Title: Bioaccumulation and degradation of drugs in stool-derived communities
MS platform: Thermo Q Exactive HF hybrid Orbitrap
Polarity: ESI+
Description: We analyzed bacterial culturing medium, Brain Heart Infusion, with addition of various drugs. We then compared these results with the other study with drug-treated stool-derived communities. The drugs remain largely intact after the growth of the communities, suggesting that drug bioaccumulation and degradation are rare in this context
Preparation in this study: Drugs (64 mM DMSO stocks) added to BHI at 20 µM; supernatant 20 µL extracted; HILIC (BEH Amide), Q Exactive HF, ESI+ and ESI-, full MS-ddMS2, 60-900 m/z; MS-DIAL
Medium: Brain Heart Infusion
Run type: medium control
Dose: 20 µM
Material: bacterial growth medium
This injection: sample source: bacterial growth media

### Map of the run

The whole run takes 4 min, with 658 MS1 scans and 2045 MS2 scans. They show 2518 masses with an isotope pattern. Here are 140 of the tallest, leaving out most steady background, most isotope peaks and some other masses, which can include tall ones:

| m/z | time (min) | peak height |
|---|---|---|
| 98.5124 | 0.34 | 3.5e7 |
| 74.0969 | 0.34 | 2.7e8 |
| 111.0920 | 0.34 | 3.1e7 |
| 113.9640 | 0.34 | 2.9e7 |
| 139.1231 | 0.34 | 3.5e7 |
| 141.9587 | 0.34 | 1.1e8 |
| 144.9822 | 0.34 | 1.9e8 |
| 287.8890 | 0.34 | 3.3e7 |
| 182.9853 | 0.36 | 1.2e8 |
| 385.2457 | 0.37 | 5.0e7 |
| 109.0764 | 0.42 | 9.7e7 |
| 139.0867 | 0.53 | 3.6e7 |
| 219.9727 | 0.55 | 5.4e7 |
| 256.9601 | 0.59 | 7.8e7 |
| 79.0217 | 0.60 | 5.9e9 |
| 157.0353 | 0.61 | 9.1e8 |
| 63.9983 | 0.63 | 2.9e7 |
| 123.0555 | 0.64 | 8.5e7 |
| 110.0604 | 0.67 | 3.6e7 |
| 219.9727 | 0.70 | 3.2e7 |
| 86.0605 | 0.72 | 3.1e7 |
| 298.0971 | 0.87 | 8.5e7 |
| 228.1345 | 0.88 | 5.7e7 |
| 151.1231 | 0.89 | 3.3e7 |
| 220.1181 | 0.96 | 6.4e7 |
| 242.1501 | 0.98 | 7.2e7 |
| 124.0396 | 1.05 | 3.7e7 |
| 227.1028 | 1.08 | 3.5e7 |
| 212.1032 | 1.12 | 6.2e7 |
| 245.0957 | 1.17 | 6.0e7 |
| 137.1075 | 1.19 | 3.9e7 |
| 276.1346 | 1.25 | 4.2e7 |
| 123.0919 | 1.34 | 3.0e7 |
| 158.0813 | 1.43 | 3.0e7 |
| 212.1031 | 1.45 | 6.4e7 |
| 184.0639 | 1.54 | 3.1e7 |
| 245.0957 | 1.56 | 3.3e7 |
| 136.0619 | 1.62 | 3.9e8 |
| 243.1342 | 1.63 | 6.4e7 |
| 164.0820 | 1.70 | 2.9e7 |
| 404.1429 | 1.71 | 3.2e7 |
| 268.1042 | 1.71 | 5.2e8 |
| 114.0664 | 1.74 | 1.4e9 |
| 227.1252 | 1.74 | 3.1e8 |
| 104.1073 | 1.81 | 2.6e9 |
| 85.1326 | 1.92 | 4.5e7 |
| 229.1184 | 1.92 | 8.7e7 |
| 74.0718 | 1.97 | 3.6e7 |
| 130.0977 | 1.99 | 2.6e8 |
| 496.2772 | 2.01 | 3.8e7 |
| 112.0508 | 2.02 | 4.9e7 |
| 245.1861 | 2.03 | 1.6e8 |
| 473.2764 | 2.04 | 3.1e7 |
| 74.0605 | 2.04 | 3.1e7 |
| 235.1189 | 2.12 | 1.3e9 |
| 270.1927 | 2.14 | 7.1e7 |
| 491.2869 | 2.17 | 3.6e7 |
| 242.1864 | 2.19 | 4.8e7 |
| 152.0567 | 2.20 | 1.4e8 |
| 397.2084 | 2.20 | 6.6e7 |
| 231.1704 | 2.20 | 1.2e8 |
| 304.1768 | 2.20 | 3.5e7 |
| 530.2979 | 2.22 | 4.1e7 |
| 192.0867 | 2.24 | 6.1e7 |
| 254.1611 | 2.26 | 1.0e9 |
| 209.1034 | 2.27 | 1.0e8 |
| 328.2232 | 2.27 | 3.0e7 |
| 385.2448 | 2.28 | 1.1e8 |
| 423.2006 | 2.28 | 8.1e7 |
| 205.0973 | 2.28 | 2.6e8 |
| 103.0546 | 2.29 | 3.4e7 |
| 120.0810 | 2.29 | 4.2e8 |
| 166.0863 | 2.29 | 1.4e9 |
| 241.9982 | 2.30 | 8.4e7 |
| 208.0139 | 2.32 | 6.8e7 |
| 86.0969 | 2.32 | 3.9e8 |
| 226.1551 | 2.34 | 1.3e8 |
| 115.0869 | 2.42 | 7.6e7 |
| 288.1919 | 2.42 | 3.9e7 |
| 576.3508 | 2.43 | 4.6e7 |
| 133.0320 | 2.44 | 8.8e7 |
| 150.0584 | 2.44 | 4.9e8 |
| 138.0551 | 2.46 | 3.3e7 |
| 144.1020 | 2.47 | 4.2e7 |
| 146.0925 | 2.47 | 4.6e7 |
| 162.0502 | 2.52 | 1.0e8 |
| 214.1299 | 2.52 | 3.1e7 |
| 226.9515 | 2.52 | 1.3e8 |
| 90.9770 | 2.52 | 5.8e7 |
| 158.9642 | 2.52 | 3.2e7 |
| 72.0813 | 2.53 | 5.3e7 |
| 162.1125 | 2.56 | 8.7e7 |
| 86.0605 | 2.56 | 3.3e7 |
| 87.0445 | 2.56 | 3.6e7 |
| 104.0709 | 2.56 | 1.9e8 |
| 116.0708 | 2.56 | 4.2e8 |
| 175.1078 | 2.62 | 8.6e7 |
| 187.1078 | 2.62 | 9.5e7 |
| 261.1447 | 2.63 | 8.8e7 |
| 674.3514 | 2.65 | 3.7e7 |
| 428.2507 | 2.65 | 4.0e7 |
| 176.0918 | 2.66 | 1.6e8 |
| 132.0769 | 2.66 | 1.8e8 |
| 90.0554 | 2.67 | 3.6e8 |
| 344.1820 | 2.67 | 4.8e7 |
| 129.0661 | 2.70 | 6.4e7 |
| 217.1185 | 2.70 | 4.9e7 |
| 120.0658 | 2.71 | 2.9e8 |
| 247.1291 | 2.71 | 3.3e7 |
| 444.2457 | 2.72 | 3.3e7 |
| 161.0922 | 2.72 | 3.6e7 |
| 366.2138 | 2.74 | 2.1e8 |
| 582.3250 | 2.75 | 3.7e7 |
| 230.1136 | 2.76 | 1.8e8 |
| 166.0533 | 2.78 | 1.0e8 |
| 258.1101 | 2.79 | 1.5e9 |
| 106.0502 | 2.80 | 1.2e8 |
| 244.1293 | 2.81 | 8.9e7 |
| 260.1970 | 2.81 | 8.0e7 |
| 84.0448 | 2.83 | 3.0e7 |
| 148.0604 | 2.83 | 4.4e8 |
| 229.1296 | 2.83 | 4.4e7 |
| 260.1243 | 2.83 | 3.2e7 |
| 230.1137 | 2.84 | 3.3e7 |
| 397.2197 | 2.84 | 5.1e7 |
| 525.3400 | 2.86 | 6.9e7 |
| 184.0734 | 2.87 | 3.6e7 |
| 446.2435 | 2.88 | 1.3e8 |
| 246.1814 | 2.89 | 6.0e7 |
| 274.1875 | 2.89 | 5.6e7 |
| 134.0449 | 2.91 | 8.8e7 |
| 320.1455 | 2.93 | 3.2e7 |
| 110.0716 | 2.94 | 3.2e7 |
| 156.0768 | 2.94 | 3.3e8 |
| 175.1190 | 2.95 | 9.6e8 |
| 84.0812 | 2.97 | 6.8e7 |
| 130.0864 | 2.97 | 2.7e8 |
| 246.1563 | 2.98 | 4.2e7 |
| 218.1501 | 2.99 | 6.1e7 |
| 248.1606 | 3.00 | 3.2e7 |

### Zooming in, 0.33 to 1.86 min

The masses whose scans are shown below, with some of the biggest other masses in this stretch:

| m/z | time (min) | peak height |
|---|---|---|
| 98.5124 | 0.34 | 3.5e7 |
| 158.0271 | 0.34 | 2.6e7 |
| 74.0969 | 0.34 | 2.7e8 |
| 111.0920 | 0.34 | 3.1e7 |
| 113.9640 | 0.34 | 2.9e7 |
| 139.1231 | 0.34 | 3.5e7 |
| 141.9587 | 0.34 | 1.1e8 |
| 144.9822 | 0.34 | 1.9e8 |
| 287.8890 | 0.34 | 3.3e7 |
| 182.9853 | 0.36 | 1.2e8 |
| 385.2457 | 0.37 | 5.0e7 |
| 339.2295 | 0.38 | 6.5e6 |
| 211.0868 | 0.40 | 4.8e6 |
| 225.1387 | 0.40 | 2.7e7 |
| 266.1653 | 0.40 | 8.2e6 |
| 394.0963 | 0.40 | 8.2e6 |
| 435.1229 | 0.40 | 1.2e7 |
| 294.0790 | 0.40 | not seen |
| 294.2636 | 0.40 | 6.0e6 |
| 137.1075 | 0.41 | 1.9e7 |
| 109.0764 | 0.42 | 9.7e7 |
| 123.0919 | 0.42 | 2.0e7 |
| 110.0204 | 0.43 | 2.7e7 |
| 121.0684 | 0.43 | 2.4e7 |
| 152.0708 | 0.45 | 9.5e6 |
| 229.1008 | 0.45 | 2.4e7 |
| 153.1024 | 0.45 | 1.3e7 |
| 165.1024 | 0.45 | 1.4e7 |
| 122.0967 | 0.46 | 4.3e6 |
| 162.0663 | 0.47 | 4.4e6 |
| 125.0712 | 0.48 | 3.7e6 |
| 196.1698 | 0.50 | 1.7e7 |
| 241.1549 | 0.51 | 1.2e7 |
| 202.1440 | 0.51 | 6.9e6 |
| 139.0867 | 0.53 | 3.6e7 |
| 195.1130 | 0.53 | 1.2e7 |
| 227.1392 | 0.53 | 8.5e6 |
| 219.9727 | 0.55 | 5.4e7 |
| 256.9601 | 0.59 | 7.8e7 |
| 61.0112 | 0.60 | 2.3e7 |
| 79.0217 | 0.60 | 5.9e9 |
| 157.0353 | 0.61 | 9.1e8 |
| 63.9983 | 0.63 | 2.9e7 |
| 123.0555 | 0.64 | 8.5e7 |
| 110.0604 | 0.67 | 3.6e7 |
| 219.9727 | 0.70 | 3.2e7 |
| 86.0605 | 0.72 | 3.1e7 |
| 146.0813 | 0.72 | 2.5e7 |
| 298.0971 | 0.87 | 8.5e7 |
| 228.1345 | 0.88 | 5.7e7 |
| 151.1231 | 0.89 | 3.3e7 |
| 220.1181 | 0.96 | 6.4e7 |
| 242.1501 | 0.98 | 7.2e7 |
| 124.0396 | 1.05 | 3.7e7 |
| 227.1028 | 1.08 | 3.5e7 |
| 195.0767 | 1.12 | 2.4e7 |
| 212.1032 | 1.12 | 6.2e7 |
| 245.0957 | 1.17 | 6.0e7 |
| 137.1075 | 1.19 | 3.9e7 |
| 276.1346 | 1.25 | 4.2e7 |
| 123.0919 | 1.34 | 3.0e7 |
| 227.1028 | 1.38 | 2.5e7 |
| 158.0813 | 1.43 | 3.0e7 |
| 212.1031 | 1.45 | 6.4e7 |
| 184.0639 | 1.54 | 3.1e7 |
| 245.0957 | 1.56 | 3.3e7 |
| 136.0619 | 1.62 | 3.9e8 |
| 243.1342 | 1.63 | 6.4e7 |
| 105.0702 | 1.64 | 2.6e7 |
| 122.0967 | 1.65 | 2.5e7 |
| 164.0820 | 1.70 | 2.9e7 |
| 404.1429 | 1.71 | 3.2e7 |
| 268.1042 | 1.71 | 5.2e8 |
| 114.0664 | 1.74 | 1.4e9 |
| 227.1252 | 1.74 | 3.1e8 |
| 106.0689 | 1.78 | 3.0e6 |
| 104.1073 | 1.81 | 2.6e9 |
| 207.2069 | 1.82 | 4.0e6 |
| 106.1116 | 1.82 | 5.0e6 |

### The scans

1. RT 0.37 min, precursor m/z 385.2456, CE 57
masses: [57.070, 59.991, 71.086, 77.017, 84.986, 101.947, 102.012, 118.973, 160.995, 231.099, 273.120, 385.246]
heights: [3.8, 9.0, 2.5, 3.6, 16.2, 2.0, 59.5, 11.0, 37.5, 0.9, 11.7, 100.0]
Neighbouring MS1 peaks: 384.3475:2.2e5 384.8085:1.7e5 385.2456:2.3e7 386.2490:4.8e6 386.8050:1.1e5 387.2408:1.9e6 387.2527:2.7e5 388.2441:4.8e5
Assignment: Likely formula C19H36N4S2 ([M+H]+, ion C19H37N4S2+). Estimated probability 0.99.
Assigned peaks: 385.246: precursor; 273.120: C11H21N4S2+; 118.973: C2H3N2S2+; 84.986: C2HN2S+; 71.086: C5H11+; 59.991: CH2NS+; 57.070: C4H9+
Ranked candidates for C19H36N4S2 [M+H]+: 4,6-bis(octylsulfanyl)-1,3,5-triazin-2-amine, CCCCCCCCSc1nc(N)nc(SCCCCCCCC)n1: 0.27; 6-(dioctylamino)-1H-1,3,5-triazine-2,4-dithione, CCCCCCCCN(CCCCCCCC)c1nc(=S)[nH]c(=S)[nH]1: 0.15; none of these: 0.58

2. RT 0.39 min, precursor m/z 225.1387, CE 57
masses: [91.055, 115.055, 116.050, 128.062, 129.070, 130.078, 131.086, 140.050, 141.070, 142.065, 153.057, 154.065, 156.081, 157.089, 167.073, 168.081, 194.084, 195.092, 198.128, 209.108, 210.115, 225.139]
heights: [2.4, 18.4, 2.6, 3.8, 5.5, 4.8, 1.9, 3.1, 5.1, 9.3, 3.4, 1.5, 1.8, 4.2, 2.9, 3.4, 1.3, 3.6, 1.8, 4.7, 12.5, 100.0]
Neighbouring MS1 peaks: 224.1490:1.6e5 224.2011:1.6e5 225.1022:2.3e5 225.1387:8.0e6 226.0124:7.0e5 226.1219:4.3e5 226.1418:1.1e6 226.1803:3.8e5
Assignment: Composition C15H17N2+; not identified further. Estimated probability 0.98.
Assigned peaks: 225.139: precursor; 210.115: C14H14N2+•; 209.108: C14H13N2+; 198.128: C14H16N+; 195.092: C13H11N2+; 168.081: C12H10N+; 167.073: C12H9N+•; 157.089: C11H11N+•; 156.081: C11H10N+; 154.065: C11H8N+; 153.057: C11H7N+•; 142.065: C10H8N+; 141.070: C11H9+; 140.050: C10H6N+; 131.086: C10H11+; 130.078: C10H10+•; 129.070: C10H9+; 128.062: C10H8+•; 116.050: C8H6N+; 115.055: C9H7+; 91.055: C7H7+

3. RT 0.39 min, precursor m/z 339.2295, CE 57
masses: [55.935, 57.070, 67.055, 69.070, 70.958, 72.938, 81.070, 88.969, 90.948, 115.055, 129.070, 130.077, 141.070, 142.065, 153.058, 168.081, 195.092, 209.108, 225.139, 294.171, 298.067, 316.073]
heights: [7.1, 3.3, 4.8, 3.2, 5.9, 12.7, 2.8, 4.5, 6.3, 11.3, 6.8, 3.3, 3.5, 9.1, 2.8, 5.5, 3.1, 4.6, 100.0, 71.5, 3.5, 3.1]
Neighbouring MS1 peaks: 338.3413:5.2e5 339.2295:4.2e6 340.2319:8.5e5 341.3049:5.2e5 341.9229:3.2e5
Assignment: Neutral losses: C2H7N to 294.171. Low-mass fragments fit 129.070 C10H9+, 115.055 C9H7+.

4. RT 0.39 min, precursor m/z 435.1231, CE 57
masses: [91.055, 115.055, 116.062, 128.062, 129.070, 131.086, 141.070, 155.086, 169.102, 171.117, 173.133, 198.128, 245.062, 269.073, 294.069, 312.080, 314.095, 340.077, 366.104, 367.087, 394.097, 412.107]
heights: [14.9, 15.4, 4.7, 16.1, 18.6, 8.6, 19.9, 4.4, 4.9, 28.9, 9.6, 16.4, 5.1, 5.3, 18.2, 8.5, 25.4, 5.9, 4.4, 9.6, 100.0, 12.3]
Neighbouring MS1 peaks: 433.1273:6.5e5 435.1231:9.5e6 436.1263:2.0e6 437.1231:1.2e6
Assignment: Low-mass fragments fit 173.133 C13H17+, 171.117 C13H15+, 141.070 C11H9+, 131.086 C10H11+, 129.070 C10H9+, 115.055 C9H7+, 91.055 C7H7+.

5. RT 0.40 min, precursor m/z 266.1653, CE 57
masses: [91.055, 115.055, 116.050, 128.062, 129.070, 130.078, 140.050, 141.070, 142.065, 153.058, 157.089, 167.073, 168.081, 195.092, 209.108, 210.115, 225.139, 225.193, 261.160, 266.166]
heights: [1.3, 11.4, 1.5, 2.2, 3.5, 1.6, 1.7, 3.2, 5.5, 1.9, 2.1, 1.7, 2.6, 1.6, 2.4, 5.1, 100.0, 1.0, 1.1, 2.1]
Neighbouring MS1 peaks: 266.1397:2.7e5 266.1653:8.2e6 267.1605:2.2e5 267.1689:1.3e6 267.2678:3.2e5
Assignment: Composition C17H20N3+; not identified further. Estimated probability 0.96.
Assigned peaks: 266.166: precursor; 225.139: C15H17N2+; 142.065: C10H8N+; 115.055: C9H7+

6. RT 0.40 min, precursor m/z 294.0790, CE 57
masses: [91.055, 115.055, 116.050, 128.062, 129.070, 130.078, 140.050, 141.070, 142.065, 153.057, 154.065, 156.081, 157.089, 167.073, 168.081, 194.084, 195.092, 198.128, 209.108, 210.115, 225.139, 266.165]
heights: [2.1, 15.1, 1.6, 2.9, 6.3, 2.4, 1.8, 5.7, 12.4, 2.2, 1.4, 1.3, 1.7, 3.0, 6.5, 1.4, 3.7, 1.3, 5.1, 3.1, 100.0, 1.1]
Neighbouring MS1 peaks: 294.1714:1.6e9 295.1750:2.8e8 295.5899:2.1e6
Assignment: Low-mass fragments fit 142.065 C10H8N+, 141.070 C11H9+, 129.070 C10H9+, 115.055 C9H7+.

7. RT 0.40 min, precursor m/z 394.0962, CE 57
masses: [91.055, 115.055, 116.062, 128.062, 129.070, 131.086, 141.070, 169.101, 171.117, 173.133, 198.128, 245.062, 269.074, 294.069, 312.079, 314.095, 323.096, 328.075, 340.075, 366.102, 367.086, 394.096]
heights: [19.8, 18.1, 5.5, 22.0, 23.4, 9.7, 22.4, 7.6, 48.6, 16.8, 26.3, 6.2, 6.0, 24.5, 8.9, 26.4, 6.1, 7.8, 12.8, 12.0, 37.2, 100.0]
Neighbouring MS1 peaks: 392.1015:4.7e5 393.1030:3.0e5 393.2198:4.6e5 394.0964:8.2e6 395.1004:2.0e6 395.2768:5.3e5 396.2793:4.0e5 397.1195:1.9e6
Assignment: Tentative formulas, best first: C17H18FN3O5P+ 0.10. Neutral losses: HCN to 367.086, CO to 366.102. Low-mass fragments fit 173.133 C13H17+, 171.117 C13H15+, 169.101 C13H13+, 141.070 C11H9+, 131.086 C10H11+, 129.070 C10H9+, 115.055 C9H7+, 91.055 C7H7+.

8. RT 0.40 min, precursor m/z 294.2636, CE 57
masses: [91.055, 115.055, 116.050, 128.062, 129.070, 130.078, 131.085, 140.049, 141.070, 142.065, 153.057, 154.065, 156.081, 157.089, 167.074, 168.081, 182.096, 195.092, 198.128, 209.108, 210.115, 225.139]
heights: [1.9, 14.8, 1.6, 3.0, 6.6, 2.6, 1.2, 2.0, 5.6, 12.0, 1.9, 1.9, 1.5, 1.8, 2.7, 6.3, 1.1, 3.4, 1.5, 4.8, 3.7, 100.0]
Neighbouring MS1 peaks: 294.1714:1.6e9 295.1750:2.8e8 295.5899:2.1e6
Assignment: Unknown. The spectrum may be mixed.

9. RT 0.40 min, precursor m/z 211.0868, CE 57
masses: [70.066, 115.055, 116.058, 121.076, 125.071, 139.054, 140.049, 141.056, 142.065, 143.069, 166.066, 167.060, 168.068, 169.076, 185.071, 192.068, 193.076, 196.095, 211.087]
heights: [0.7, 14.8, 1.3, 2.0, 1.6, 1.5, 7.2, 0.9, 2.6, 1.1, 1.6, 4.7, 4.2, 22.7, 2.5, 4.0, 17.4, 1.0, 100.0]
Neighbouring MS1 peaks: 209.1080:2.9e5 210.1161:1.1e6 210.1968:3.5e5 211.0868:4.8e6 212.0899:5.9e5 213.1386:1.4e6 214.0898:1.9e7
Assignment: [M+H]+ of C13H10N2O; a weak lead is 1-acetyl beta carboline, CC(=O)c1nccc2c1[nH]c1ccccc12 or something close to it. Estimated probability 0.58.
Assigned peaks: 211.087: precursor; 193.076: C13H9N2+; 192.068: C13H8N2+•; 185.071: C11H9N2O+; 169.076: C11H9N2+; 168.068: C11H8N2+•; 167.060: C11H7N2+; 166.066: C12H8N+; 142.065: C10H8N+; 140.049: C10H6N+; 139.054: C11H7+; 115.055: C9H7+
Ranked candidates for C13H10N2O [M+H]+: 1-acetyl beta carboline, CC(=O)c1nccc2c1[nH]c1ccccc12: 0.48; 1-(1H-perimidin-2-yl)ethanone, CC(=O)C1=Nc2cccc3cccc(c23)N1: 0.06; 1-(9H-pyrido[3,4-b]indol-4-yl)ethanone, CC(=O)c1cncc2[nH]c3ccccc3c12: 0.03; none of these: 0.43

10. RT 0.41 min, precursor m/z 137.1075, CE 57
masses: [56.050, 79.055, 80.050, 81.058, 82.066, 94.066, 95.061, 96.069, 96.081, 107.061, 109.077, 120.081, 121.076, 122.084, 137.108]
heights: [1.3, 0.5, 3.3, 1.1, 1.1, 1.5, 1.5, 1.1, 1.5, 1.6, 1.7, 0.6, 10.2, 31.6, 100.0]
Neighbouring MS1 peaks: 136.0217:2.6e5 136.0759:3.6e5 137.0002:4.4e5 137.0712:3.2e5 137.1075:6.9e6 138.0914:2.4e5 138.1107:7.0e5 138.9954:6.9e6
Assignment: Likely formula C8H12N2 ([M+H]+, ion C8H13N2+). Estimated probability 1.00. Likely class: Diazines.
Assigned peaks: 137.108: precursor; 122.084: C7H10N2+•; 121.076: C7H9N2+; 109.077: C6H9N2+; 107.061: C6H7N2+; 96.081: C6H10N+; 95.061: C5H7N2+; 94.066: C6H8N+; 80.050: C5H6N+; 56.050: C3H6N+
Ranked candidates for C8H12N2 [M+H]+: 3-Ethyl-2,5-dimethylpyrazine, CCc1nc(C)cnc1C: 0.42; 2-ethyl-3,5-dimethylpyrazine, CCc1ncc(C)nc1C: 0.25; 5-Ethyl-2,3-dimethylpyrazine, CCc1cnc(C)c(C)n1: 0.14; 2,6-Diethylpyrazine, CCc1cncc(CC)n1: 0.06; none of these: 0.13

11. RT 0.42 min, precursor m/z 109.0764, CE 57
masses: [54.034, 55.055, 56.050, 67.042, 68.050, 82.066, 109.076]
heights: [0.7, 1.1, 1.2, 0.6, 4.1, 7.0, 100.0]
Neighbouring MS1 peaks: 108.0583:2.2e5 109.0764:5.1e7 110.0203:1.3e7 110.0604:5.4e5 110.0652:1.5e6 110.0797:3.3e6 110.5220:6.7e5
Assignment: Composition C6H9N2+; not identified further. Estimated probability 1.00.
Assigned peaks: 109.076: precursor; 82.066: C5H8N+; 68.050: C4H6N+; 56.050: C3H6N+; 55.055: C4H7+; 54.034: C3H4N+

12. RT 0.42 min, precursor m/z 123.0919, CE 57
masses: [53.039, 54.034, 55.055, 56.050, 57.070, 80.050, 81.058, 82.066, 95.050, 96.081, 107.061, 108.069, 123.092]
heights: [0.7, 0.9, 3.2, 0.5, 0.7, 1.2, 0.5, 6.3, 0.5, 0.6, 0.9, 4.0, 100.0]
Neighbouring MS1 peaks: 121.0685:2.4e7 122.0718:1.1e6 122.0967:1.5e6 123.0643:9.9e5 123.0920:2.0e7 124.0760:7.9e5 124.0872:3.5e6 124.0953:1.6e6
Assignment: Composition C7H11N2+; not identified further. Estimated probability 1.00. Likely class: Diazines. Possibly formed in the source.
Assigned peaks: 123.092: precursor; 108.069: C6H8N2+•; 107.061: C6H7N2+; 96.081: C6H10N+; 82.066: C5H8N+; 80.050: C5H6N+; 57.070: C4H9+; 56.050: C3H6N+; 55.055: C4H7+; 54.034: C3H4N+; 53.039: C4H5+

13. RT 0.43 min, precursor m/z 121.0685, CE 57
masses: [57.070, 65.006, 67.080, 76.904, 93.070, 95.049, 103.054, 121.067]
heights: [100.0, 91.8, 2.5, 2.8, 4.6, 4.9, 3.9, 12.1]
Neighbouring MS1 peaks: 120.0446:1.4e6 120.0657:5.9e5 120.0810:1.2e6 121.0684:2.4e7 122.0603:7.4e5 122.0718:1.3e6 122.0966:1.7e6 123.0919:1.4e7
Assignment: Likely formula C5H12OS ([M+H]+, ion C5H13OS+). Estimated probability 0.97.
Assigned peaks: 65.006: CH5OS+; 57.070: C4H9+
Ranked candidates for C5H12OS [M+H]+: 2-methyl-2-methylsulfinylpropane, CS(=O)C(C)(C)C: 0.18; none of these: 0.82

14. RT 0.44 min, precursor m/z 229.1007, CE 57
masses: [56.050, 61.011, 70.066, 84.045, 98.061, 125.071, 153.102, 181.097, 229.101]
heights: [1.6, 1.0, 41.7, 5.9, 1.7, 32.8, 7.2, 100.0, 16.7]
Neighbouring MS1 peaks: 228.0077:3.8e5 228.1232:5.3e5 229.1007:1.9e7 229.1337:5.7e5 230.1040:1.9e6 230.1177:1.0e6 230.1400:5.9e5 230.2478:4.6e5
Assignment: Composition C10H17N2O2S+; not identified further. Estimated probability 1.00.
Assigned peaks: 229.101: precursor; 181.097: C9H13N2O2+; 153.102: C8H13N2O+; 125.071: C6H9N2O+; 84.045: C4H6NO+; 70.066: C4H8N+

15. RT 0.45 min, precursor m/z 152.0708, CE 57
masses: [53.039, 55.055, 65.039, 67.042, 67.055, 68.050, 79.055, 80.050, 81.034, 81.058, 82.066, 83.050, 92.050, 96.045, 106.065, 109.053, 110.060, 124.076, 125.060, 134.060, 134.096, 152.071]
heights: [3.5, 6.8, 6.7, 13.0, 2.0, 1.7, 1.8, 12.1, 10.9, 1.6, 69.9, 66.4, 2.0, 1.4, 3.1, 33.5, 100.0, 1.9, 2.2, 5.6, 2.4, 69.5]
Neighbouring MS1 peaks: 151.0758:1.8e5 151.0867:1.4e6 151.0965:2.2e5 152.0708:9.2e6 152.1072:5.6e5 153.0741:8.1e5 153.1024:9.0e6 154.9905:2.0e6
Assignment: Composition C8H10NO2+; not identified further. Estimated probability 1.00. Likely class: Furans.
Assigned peaks: 152.071: precursor; 134.060: C8H8NO+; 110.060: C6H8NO+; 109.053: C6H7NO+•; 83.050: C5H7O+; 82.066: C5H8N+; 81.034: C5H5O+; 80.050: C5H6N+; 65.039: C5H5+; 55.055: C4H7+

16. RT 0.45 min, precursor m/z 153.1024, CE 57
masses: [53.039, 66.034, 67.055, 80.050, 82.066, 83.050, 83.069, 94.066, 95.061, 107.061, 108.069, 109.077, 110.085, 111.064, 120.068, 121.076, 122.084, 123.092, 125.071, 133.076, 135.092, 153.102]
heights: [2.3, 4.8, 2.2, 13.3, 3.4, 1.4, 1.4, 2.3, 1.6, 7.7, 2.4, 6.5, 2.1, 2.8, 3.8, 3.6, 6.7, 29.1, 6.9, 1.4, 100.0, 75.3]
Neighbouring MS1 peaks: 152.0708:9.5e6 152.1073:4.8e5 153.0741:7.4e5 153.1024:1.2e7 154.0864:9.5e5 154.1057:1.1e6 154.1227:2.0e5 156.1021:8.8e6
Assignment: Composition C8H13N2O+; not identified further. Estimated probability 1.00. Likely class: Diazines.
Assigned peaks: 153.102: precursor; 135.092: C8H11N2+; 125.071: C6H9N2O+; 123.092: C7H11N2+; 109.077: C6H9N2+; 107.061: C6H7N2+; 80.050: C5H6N+; 66.034: C4H4N+

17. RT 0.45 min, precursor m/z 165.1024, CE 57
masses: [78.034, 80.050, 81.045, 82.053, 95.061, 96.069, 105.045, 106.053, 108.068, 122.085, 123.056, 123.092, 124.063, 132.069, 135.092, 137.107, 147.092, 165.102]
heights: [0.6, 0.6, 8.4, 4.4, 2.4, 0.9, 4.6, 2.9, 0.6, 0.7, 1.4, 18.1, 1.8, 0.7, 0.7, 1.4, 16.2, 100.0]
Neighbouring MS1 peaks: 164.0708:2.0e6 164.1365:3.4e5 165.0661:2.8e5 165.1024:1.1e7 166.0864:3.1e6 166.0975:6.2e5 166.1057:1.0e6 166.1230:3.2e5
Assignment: Likely formula C9H12N2O ([M+H]+, ion C9H13N2O+). Estimated probability 0.92.
Assigned peaks: 165.102: precursor; 147.092: C9H11N2+; 137.107: C8H13N2+; 135.092: C8H11N2+; 124.063: C6H8N2O+•; 123.092: C7H11N2+; 123.056: C6H7N2O+; 106.053: C6H6N2+•; 105.045: C6H5N2+; 95.061: C5H7N2+; 81.045: C4H5N2+

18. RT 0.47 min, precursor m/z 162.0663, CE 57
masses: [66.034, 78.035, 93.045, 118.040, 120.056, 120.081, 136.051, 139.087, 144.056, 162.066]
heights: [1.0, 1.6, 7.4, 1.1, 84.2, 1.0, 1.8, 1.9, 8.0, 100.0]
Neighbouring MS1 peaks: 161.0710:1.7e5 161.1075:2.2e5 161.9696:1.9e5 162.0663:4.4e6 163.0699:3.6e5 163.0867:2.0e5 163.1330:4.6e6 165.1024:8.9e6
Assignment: Likely formula C8H7N3O ([M+H]+, ion C8H8N3O+). Estimated probability 0.99.
Assigned peaks: 162.066: precursor; 144.056: C8H6N3+; 120.056: C6H6N3+; 93.045: C5H5N2+
Ranked candidates for C8H7N3O [M+H]+: 4-Acetylimidazo[4,5-c]pyridine, CC(=O)c1nccc2nc[nH]c12: 0.13; 1-(7H-pyrrolo[2,3-d]pyrimidin-2-yl)ethanone, CC(=O)c1ncc2cc[nH]c2n1: 0.06; none of these: 0.81

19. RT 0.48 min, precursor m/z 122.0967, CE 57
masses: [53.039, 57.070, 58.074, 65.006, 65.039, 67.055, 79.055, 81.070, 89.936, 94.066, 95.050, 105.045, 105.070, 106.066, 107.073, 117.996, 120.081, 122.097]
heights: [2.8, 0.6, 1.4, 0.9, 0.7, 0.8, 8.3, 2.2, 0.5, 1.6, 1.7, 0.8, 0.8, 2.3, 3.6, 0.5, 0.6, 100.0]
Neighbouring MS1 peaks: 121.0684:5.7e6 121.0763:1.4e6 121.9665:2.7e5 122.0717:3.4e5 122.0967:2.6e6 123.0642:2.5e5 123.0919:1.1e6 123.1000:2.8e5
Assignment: Likely formula C8H11N ([M+H]+, ion C8H12N+). Estimated probability 0.95. Likely class: Pyridines and derivatives.
Assigned peaks: 122.097: precursor; 107.073: C7H9N+•; 106.066: C7H8N+; 105.070: C8H9+; 94.066: C6H8N+; 81.070: C6H9+; 79.055: C6H7+; 67.055: C5H7+; 65.039: C5H5+; 57.070: C4H9+; 53.039: C4H5+
Ranked candidates for C8H11N [M+H]+: 2,4,6-Trimethylpyridine, Cc1cc(C)nc(C)c1: 0.51; 2,3,6-trimethylpyridine, Cc1ccc(C)c(C)n1: 0.06; none of these: 0.43

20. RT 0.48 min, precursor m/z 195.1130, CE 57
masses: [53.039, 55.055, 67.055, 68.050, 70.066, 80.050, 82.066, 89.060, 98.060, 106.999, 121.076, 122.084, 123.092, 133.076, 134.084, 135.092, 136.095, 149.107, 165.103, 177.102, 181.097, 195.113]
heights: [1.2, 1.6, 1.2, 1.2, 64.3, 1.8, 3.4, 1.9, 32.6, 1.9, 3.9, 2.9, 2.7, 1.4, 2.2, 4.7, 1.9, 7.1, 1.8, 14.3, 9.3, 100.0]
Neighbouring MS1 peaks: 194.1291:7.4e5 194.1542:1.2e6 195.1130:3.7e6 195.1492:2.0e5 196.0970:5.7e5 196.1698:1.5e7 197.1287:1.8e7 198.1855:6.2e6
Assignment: Composition C10H15N2O2+; not identified further. Estimated probability 0.99.
Assigned peaks: 195.113: precursor; 181.097: C9H13N2O2+; 177.102: C10H13N2O+; 149.107: C9H13N2+; 135.092: C8H11N2+; 123.092: C7H11N2+; 121.076: C7H9N2+; 98.060: C5H8NO+; 82.066: C5H8N+; 70.066: C4H8N+

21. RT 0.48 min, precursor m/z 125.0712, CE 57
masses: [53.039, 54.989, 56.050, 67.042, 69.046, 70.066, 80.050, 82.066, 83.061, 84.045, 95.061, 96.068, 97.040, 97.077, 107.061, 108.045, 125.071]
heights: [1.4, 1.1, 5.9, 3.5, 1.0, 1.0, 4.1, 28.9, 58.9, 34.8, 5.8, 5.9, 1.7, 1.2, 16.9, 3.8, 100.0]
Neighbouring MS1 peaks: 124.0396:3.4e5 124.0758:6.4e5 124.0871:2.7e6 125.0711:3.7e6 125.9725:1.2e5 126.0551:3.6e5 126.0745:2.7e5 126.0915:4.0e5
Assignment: Composition C6H9N2O+; not identified further. Estimated probability 0.99.
Assigned peaks: 125.071: precursor; 108.045: C6H6NO+; 107.061: C6H7N2+; 95.061: C5H7N2+; 84.045: C4H6NO+; 83.061: C4H7N2+; 82.066: C5H8N+; 80.050: C5H6N+; 56.050: C3H6N+

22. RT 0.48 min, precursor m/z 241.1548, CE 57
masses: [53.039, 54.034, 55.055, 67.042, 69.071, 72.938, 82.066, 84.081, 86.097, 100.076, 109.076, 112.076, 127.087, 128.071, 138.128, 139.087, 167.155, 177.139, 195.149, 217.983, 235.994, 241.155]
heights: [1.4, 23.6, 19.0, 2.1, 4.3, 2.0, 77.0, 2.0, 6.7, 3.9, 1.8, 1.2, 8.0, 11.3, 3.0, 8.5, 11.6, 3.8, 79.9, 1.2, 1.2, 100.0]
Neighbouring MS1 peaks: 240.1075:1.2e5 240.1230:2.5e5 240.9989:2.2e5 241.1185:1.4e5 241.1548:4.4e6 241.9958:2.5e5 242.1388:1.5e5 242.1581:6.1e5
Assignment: Likely formula C12H20N2O3 ([M+H]+, ion C12H21N2O3+). Estimated probability 0.92. Likely class: Carboxylic acids and derivatives.
Assigned peaks: 241.155: precursor; 195.149: C11H19N2O+; 177.139: C11H17N2+; 167.155: C10H19N2+; 139.087: C7H11N2O+; 128.071: C6H10NO2+; 127.087: C6H11N2O+; 100.076: C5H10NO+; 86.097: C5H12N+; 82.066: C5H8N+; 69.071: C5H9+; 55.055: C4H7+; 54.034: C3H4N+
Ranked candidates for C12H20N2O3 [M+H]+: CCC(C)C(NC(=O)C1=NCCCC1)C(=O)O (in silico): 0.13; CC(C)CC(NC(=O)C1=NCCCC1)C(=O)O (in silico): 0.05; CCC(C)C(NC(=O)C(C)=C1CNC1)C(=O)O: 0.03; none of these: 0.79

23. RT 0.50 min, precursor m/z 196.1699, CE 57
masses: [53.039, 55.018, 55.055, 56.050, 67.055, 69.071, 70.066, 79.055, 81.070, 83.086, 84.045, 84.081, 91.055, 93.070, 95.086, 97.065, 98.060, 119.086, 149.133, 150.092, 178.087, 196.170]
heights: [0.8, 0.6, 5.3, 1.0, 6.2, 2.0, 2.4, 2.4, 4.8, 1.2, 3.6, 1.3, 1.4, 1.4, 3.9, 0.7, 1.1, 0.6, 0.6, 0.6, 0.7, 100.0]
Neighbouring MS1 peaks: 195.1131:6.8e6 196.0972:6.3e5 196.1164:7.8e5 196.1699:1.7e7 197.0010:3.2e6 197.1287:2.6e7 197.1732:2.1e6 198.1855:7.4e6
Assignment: Likely formula C12H21NO ([M+H]+, ion C12H22NO+). Estimated probability 0.73.
Assigned peaks: 196.170: precursor; 149.133: C11H17+; 119.086: C9H11+; 98.060: C5H8NO+; 97.065: C6H9O+; 95.086: C7H11+; 93.070: C7H9+; 91.055: C7H7+; 84.081: C5H10N+; 84.045: C4H6NO+; 83.086: C6H11+; 81.070: C6H9+; 79.055: C6H7+; 70.066: C4H8N+; 69.071: C5H9+; 67.055: C5H7+; 56.050: C3H6N+; 55.055: C4H7+; 55.018: C3H3O+; 53.039: C4H5+
Ranked candidates for C12H21NO [M+H]+: 5-[(E)-oct-1-enyl]pyrrolidin-2-one, CCCCCCC=CC1CCC(=O)N1: 0.16; none of these: 0.84

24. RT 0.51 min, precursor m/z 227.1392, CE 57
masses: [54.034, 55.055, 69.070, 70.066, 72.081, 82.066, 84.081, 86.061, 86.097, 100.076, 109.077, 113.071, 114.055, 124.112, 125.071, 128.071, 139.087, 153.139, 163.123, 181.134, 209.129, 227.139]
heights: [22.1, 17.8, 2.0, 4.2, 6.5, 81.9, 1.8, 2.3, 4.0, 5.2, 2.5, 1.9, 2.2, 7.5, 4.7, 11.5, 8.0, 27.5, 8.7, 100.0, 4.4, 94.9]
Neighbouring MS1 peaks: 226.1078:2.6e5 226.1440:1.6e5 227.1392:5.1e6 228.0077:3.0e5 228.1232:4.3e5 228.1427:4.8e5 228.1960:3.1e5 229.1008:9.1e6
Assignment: Likely formula C11H18N2O3 ([M+H]+, ion C11H19N2O3+). Estimated probability 0.99. Likely class: Carboxylic acids and derivatives.
Assigned peaks: 227.139: precursor; 209.129: C11H17N2O2+; 181.134: C10H17N2O+; 163.123: C10H15N2+; 153.139: C9H17N2+; 139.087: C7H11N2O+; 128.071: C6H10NO2+; 125.071: C6H9N2O+; 124.112: C8H14N+; 100.076: C5H10NO+; 86.097: C5H12N+; 82.066: C5H8N+; 72.081: C4H10N+; 70.066: C4H8N+; 55.055: C4H7+; 54.034: C3H4N+
Ranked candidates for C11H18N2O3 [M+H]+: CC(C)C(NC(=O)C1=NCCCC1)C(=O)O (in silico): 0.17; none of these: 0.83

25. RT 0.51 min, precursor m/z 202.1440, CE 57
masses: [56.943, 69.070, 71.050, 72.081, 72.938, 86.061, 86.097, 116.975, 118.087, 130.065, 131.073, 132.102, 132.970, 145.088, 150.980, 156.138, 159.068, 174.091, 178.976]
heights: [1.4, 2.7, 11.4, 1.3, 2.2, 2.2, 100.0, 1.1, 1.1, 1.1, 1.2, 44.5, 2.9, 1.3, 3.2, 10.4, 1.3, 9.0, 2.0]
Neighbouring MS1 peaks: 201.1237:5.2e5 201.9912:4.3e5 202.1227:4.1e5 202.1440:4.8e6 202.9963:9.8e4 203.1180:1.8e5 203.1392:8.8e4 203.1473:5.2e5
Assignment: Likely formula C10H19NO3 ([M+H]+, ion C10H20NO3+). Estimated probability 0.98. Likely class: Carboxylic acids and derivatives.
Assigned peaks: 156.138: C9H18NO+; 132.102: C6H14NO2+; 86.097: C5H12N+; 71.050: C4H7O+

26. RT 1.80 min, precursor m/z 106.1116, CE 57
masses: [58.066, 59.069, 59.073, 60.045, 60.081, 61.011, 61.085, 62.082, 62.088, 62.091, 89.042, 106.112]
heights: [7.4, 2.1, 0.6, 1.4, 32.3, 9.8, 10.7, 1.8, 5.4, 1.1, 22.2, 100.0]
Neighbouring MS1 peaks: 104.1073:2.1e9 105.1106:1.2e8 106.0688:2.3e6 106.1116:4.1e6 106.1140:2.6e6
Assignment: Low-mass fragments fit 60.081 C3H10N+. The spectrum may be mixed.

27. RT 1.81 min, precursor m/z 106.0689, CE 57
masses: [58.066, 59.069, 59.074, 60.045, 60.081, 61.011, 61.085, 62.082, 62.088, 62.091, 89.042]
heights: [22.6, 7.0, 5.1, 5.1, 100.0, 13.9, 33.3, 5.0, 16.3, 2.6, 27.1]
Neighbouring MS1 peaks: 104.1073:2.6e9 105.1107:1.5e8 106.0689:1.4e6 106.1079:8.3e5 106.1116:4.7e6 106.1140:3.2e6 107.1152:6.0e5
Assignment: Tentatively 3-(Methylthio)propylamine, CSCCCN (C4H11NS, [M+H]+). Estimated probability 0.50. The spectrum may be mixed.
Assigned peaks: 89.042: C4H9S+; 61.011: C2H5S+; 60.081: C3H10N+; 58.066: C3H8N+
Ranked candidates for C4H11NS [M+H]+: 3-(Methylthio)propylamine, CSCCCN: 0.50; none of these: 0.50

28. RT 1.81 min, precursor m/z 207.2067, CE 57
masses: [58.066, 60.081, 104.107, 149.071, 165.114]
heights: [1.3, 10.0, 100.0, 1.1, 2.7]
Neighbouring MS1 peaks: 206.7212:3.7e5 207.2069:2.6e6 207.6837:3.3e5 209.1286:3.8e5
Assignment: Ion formula probably C10H27N2O2+. Estimated probability 0.66.
Assigned peaks: 104.107: C5H14NO+; 60.081: C3H10N+

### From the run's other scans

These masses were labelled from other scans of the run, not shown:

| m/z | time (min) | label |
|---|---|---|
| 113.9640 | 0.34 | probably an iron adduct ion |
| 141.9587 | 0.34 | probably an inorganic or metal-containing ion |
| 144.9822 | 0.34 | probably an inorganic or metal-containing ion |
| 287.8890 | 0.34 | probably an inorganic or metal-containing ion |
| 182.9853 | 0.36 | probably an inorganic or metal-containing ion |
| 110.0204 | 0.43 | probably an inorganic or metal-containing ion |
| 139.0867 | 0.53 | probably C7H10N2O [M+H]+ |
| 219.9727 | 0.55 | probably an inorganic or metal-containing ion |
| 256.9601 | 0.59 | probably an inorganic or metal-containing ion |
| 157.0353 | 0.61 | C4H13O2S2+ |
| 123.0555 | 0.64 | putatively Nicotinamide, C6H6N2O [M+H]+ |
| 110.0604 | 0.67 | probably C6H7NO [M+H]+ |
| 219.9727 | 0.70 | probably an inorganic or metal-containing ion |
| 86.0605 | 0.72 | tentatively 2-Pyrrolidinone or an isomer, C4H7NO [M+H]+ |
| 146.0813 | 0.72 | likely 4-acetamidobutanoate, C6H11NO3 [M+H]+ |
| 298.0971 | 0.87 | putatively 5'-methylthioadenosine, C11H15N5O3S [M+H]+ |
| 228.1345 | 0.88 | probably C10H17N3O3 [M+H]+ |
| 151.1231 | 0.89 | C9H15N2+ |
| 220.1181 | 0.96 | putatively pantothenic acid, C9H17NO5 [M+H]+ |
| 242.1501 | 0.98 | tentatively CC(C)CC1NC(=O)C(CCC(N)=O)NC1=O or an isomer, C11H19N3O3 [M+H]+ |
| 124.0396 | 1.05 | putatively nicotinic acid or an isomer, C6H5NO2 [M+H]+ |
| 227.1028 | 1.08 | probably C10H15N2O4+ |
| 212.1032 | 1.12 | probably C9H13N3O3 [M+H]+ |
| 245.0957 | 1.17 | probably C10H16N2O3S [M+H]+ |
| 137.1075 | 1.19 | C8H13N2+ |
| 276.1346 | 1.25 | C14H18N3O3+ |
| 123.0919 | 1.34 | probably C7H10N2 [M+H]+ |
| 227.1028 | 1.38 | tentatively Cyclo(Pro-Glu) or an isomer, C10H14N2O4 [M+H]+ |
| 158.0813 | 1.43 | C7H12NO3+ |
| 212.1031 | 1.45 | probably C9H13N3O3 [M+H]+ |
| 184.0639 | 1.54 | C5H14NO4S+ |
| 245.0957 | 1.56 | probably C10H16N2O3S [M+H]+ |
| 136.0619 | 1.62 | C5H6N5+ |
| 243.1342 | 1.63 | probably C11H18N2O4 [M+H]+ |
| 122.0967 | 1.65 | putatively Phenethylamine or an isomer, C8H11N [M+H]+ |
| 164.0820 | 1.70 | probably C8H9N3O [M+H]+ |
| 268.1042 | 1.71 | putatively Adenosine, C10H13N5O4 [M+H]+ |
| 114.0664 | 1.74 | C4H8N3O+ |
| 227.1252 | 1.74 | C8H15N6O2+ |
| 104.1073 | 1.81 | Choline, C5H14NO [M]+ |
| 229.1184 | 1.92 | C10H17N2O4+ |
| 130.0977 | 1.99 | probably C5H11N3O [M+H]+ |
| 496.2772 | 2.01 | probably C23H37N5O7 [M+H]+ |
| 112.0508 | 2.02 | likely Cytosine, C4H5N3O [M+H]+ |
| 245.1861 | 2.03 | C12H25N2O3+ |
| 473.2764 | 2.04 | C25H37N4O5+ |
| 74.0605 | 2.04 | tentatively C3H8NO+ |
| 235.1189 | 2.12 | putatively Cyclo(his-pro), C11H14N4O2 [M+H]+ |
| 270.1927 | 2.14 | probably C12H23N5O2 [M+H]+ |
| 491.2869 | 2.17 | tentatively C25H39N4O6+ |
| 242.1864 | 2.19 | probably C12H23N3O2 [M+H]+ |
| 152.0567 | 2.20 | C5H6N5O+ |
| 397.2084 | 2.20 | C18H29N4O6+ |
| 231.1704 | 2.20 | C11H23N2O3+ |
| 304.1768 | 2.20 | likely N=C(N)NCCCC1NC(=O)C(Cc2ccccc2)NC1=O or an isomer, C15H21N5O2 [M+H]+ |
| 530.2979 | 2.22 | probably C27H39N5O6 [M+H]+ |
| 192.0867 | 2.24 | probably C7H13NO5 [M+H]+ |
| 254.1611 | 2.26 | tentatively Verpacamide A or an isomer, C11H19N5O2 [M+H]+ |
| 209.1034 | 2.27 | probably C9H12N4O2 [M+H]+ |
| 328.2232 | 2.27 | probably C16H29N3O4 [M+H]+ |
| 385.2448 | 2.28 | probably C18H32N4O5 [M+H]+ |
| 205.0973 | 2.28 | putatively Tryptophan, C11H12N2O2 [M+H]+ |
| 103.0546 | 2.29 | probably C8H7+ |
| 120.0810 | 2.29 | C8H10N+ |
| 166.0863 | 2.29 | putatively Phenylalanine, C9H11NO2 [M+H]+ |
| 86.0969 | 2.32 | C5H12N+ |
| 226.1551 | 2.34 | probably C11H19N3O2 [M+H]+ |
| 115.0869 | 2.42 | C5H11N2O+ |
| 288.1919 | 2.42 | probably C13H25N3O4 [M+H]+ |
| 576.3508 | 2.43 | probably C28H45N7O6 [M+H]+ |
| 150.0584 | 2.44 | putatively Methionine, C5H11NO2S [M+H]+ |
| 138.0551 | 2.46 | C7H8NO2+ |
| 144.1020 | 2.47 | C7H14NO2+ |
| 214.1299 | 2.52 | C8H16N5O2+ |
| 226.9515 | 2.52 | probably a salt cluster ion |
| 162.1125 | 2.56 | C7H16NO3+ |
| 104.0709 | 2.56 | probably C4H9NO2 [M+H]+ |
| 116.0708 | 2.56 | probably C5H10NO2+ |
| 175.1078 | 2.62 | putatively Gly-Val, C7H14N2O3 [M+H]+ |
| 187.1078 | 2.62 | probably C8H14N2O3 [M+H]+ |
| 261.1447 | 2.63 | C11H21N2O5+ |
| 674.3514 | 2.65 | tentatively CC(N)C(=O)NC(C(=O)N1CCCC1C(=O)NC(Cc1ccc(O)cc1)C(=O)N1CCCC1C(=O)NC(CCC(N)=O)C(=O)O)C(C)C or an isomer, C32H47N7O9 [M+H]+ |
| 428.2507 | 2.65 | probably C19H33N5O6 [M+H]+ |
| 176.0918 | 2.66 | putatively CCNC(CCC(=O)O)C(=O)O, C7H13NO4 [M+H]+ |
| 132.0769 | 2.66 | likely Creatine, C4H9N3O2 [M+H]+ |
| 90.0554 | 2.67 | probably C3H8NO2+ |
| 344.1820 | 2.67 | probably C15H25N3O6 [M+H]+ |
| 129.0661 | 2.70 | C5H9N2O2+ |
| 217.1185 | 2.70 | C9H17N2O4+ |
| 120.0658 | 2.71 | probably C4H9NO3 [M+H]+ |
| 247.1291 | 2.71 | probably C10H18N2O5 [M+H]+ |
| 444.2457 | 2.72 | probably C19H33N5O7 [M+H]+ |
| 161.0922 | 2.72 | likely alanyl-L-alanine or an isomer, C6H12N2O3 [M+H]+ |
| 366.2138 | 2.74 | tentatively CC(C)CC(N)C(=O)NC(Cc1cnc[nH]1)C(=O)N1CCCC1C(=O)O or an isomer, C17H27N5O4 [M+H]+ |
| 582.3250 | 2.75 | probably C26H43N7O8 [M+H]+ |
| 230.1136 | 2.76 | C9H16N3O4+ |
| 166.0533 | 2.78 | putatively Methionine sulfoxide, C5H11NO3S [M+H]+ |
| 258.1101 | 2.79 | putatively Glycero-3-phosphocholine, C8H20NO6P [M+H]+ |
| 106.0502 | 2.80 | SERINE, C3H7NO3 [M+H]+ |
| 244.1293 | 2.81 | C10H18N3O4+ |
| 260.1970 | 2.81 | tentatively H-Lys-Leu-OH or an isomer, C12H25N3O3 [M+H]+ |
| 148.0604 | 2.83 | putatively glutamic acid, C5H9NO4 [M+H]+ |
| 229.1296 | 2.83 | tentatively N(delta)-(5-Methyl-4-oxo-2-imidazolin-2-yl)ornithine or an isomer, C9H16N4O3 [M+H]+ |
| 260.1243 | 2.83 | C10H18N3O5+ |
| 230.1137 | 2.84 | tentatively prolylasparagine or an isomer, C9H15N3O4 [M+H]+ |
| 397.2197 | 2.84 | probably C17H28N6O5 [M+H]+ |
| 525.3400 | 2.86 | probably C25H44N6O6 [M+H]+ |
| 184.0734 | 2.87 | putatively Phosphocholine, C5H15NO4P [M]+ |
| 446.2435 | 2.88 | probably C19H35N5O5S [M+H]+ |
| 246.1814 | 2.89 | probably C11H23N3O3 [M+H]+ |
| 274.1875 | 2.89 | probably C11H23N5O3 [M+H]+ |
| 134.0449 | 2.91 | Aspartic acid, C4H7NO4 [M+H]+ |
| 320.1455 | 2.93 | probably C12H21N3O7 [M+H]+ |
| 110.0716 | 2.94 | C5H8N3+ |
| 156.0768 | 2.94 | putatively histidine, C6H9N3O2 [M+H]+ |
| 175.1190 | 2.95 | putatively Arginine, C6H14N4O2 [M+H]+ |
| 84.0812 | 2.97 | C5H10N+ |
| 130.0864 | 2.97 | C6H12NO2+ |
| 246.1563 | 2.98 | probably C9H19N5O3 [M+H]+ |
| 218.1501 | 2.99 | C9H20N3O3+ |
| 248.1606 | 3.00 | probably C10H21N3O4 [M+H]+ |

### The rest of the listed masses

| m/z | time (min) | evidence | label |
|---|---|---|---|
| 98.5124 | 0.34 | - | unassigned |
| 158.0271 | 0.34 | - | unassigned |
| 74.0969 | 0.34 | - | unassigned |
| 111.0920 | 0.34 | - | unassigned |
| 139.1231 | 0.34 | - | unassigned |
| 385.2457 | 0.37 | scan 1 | probably C19H36N4S2 [M+H]+ |
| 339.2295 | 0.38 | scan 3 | unassigned |
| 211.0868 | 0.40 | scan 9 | tentatively 1-acetyl beta carboline or an isomer, C13H10N2O [M+H]+ |
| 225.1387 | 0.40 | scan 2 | C15H17N2+ |
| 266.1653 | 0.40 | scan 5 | C17H20N3+ |
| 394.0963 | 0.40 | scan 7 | unassigned |
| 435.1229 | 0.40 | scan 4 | unassigned |
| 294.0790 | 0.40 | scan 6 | unassigned |
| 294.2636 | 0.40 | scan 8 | unassigned |
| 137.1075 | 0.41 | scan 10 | probably C8H12N2 [M+H]+ |
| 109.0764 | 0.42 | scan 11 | C6H9N2+ |
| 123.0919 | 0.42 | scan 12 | C7H11N2+ |
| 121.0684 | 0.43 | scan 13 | probably C5H12OS [M+H]+ |
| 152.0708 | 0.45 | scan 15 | C8H10NO2+ |
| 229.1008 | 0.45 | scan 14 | C10H17N2O2S+ |
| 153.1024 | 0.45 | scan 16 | C8H13N2O+ |
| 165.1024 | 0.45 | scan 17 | probably C9H12N2O [M+H]+ |
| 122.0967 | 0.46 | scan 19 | probably C8H11N [M+H]+ |
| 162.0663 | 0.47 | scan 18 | probably C8H7N3O [M+H]+ |
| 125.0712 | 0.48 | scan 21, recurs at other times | C6H9N2O+ (perhaps background, or a peak's tail) |
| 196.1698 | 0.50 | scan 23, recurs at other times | probably C12H21NO [M+H]+ (perhaps background, or a peak's tail) |
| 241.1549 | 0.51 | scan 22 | probably C12H20N2O3 [M+H]+ |
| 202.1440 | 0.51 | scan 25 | probably C10H19NO3 [M+H]+ |
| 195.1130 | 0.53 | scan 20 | C10H15N2O2+ |
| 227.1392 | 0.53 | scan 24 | probably C11H18N2O3 [M+H]+ |
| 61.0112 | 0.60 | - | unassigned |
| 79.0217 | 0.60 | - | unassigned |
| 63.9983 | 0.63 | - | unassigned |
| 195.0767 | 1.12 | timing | probably [M+H-NH3]+ of the molecule that gives 212.1032 (C9H13N3O3) |
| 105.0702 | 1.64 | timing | probably [M+H-NH3]+ of the molecule that gives 122.0967 (putatively Phenethylamine or an isomer) |
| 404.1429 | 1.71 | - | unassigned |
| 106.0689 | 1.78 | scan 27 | tentatively 3-(Methylthio)propylamine, C4H11NS [M+H]+ (the spectrum may be mixed) |
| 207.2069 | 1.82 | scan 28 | tentatively C10H27N2O2+ |
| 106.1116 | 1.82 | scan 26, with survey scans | probably an isotope peak of 104.1073 |
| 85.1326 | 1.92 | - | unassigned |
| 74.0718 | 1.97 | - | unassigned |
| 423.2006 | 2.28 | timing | probably [M+K]+ of the molecule that gives 385.2448 (C18H32N4O5) |
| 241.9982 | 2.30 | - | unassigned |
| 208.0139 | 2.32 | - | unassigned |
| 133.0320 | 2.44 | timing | probably [M+H-NH3]+ of the molecule that gives 150.0584 (putatively Methionine) |
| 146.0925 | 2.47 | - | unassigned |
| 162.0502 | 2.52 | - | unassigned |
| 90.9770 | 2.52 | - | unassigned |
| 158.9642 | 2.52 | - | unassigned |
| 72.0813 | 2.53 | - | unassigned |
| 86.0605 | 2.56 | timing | probably [M+H-H2O]+ of the molecule that gives 104.0709 (C4H9NO2) |
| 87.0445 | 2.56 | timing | probably [M+H-NH3]+ of the molecule that gives 104.0709 (C4H9NO2) |
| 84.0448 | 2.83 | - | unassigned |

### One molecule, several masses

- At 1.12 min, 2 masses probably come from one molecule, C9H13N3O3: 212.1032 [M+H]+ and 195.0767 [M+H-NH3]+.
- At 1.65 min, 2 masses probably come from one molecule, putatively Phenethylamine or an isomer (C8H11N): 122.0967 [M+H]+ and 105.0702 [M+H-NH3]+.
- At 2.28 min, 2 masses probably come from one molecule, C18H32N4O5: 385.2448 [M+H]+ and 423.2006 [M+K]+.
- At 2.44 min, 2 masses probably come from one molecule, putatively Methionine (C5H11NO2S): 150.0584 [M+H]+ and 133.0320 [M+H-NH3]+.
- At 2.56 min, 3 masses probably come from one molecule, C4H9NO2: 104.0709 [M+H]+, 86.0605 [M+H-H2O]+ and 87.0445 [M+H-NH3]+.